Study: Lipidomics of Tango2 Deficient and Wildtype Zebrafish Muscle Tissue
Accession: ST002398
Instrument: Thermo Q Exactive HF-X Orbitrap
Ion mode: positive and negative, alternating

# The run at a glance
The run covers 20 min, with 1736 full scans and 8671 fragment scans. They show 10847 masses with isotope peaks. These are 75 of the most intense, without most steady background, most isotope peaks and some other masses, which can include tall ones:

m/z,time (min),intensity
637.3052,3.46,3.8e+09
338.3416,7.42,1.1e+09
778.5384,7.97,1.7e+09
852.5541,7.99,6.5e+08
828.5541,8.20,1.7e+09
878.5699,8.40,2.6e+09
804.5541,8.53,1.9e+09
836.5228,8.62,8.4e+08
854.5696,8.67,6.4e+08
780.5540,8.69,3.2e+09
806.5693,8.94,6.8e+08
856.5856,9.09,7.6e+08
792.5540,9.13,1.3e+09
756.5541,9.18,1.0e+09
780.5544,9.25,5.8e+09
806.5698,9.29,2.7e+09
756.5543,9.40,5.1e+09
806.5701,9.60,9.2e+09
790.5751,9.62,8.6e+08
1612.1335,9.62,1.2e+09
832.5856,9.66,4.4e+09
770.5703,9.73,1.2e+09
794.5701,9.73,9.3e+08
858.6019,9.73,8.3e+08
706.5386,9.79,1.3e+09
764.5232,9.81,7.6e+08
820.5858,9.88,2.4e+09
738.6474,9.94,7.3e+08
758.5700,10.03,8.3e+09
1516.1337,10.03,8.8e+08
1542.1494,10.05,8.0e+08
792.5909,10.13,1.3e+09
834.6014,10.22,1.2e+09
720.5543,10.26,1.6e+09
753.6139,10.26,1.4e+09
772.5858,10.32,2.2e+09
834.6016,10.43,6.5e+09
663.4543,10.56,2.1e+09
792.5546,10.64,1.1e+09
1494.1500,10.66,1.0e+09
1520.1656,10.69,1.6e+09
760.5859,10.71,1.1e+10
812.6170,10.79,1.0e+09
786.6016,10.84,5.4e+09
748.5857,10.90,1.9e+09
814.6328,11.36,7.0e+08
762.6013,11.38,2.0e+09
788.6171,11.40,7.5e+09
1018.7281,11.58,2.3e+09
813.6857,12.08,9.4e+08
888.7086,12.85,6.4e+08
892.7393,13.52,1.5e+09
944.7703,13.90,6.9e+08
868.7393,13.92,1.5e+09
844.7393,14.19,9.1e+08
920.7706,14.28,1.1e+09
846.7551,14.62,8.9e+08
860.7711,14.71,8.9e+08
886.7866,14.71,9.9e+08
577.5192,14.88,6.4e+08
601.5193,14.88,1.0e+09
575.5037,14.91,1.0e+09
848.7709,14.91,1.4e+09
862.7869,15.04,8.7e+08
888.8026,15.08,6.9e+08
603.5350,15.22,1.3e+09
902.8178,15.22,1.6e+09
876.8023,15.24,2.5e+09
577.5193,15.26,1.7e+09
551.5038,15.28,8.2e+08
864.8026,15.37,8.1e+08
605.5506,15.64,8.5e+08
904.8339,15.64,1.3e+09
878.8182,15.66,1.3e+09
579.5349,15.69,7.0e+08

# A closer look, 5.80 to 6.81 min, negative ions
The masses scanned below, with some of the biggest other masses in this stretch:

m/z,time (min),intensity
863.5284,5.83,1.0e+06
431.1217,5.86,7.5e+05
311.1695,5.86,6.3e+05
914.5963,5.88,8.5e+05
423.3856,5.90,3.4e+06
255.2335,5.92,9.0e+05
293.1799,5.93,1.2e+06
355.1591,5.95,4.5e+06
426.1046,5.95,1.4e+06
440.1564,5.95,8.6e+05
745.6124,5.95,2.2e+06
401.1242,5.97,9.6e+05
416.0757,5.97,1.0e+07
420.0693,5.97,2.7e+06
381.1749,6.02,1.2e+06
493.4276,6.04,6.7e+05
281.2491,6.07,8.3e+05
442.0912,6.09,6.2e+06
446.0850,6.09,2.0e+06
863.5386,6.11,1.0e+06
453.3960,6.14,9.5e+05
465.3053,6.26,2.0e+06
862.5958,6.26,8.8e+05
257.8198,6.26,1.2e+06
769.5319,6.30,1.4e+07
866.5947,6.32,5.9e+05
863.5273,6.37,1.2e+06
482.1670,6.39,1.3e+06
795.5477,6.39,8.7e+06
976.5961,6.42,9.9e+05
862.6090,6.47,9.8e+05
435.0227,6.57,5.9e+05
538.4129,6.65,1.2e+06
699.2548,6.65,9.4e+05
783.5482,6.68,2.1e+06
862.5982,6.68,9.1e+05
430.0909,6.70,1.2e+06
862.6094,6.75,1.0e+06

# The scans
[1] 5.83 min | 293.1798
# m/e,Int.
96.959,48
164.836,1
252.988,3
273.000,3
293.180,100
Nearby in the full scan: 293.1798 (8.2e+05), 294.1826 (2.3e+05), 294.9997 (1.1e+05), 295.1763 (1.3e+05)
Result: Ion C14H29O4S-, likely [M-H]- of C14H30O4S; structure open.

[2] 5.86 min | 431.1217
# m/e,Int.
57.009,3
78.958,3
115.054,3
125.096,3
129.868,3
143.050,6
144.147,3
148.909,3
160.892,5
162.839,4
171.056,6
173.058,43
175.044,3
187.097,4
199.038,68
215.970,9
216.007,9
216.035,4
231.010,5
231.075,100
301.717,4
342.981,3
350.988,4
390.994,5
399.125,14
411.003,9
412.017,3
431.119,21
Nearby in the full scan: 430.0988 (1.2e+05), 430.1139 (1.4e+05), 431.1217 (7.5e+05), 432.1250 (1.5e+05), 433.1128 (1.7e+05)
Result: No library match. Candidate ion formulas, none certain: C19H19N4O8- 0.27.

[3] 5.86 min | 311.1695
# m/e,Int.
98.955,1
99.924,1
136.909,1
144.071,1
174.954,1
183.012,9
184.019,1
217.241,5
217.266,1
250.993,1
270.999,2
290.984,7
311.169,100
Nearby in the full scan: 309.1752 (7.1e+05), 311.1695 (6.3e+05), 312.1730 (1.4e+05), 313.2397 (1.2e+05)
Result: Ion C17H27O3S-, likely [M-H]- of C17H28O3S; structure open.

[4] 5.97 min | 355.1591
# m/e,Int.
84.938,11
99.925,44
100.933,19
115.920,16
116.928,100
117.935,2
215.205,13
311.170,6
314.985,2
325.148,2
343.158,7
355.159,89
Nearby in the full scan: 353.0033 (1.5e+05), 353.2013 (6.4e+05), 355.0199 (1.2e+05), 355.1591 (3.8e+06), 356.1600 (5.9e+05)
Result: Reads as iron adduct ion (FeC17H31O4-). (p = 0.54)

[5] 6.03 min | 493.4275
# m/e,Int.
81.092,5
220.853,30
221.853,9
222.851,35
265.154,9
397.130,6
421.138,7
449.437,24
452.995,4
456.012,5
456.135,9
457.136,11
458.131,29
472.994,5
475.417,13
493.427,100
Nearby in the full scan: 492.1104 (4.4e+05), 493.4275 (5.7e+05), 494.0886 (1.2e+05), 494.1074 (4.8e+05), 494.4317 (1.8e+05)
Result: Ion formula C31H57O4-; adduct and structure open. The spectrum may be mixed.

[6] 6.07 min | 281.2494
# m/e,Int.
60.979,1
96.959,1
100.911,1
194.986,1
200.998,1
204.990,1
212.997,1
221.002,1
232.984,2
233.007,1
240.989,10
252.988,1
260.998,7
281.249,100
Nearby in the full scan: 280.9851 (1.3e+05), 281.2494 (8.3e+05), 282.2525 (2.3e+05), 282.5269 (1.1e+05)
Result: Best ion formula, uncertain: C18H33O2-.

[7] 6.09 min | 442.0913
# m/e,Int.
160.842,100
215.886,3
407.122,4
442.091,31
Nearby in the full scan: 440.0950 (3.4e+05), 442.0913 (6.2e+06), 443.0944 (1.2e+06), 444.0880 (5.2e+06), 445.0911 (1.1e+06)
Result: Reads as inorganic or metal-containing ion. A better scan would help confirm this. (p = 0.78)

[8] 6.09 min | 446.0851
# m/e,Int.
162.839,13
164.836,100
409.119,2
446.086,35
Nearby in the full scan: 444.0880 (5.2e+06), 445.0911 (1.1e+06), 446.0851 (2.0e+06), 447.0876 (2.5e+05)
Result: Reads as inorganic or metal-containing ion. (p = 0.80)

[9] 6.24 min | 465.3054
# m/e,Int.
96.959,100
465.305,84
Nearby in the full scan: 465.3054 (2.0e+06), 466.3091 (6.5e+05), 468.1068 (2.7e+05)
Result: Ion formula C27H45O4S-; adduct and structure open.

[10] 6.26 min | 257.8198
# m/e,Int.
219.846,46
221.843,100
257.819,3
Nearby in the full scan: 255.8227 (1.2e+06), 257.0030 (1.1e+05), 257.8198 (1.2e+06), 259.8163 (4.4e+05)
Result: Reads as inorganic or metal-containing ion. (p = 0.80)

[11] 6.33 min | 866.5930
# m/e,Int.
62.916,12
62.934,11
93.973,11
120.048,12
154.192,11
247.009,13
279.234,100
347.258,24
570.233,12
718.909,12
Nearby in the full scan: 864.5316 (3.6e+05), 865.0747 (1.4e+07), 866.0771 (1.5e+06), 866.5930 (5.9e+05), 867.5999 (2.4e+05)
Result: Ion C48H85NO10P-, likely [M+HCOO]- of C47H84NO8P; structure open. The spectrum may be mixed.

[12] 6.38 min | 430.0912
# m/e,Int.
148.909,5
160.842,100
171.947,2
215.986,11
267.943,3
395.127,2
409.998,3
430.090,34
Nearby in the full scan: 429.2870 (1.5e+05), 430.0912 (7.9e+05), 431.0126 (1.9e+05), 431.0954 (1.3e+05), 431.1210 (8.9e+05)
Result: Reads as inorganic or metal-containing ion. (p = 0.80)

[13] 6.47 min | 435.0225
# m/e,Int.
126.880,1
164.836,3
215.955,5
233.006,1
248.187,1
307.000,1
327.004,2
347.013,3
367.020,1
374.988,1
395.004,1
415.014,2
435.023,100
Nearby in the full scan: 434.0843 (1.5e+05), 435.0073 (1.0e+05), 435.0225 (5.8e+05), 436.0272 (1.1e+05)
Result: Reads as inorganic or metal-containing ion. A better scan would help confirm this. (p = 0.78)

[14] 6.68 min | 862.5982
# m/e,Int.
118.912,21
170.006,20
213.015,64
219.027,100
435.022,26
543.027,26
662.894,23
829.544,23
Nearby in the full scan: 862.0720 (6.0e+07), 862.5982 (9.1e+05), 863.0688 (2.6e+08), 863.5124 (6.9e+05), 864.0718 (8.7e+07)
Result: Best ion formula, uncertain: C49H85NO9P-. The spectrum may be mixed.

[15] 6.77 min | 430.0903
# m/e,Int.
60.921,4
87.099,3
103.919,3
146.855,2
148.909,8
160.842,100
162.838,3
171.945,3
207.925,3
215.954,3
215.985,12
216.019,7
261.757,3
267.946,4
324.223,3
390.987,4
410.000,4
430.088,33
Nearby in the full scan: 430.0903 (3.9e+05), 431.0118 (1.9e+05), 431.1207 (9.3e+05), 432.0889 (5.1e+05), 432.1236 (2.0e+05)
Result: Reads as inorganic or metal-containing ion. (p = 0.80)

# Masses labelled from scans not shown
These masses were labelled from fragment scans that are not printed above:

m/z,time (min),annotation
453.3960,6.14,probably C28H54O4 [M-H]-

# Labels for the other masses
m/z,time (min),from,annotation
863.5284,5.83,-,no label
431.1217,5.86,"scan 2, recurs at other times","no label (perhaps background, or a peak's tail)"
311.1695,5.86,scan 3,probably C17H28O3S [M-H]-
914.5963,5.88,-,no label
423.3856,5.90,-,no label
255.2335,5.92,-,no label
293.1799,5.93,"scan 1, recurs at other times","probably C14H30O4S [M-H]- (perhaps background, or a peak's tail)"
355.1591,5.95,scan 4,probably an iron adduct ion
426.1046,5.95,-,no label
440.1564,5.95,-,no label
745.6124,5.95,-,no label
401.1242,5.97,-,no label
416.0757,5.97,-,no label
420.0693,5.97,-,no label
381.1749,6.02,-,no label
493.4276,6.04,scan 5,probably C31H57O4- (the spectrum may be mixed)
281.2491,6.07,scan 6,tentatively C18H33O2-
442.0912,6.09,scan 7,probably an inorganic or metal-containing ion
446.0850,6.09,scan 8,probably an inorganic or metal-containing ion
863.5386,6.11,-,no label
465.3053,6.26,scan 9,probably C27H45O4S-
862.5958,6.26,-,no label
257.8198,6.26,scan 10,probably an inorganic or metal-containing ion
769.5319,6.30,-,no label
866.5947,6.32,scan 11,probably C47H84NO8P [M+HCOO]- (the spectrum may be mixed)
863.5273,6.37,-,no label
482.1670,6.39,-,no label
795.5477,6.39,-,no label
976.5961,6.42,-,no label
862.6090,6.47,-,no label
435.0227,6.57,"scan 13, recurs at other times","probably an inorganic or metal-containing ion (perhaps background, or a peak's tail)"
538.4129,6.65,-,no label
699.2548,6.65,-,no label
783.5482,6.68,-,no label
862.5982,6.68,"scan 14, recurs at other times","tentatively C49H85NO9P- (the spectrum may be mixed) (perhaps background, or a peak's tail)"
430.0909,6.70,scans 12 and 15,probably an inorganic or metal-containing ion
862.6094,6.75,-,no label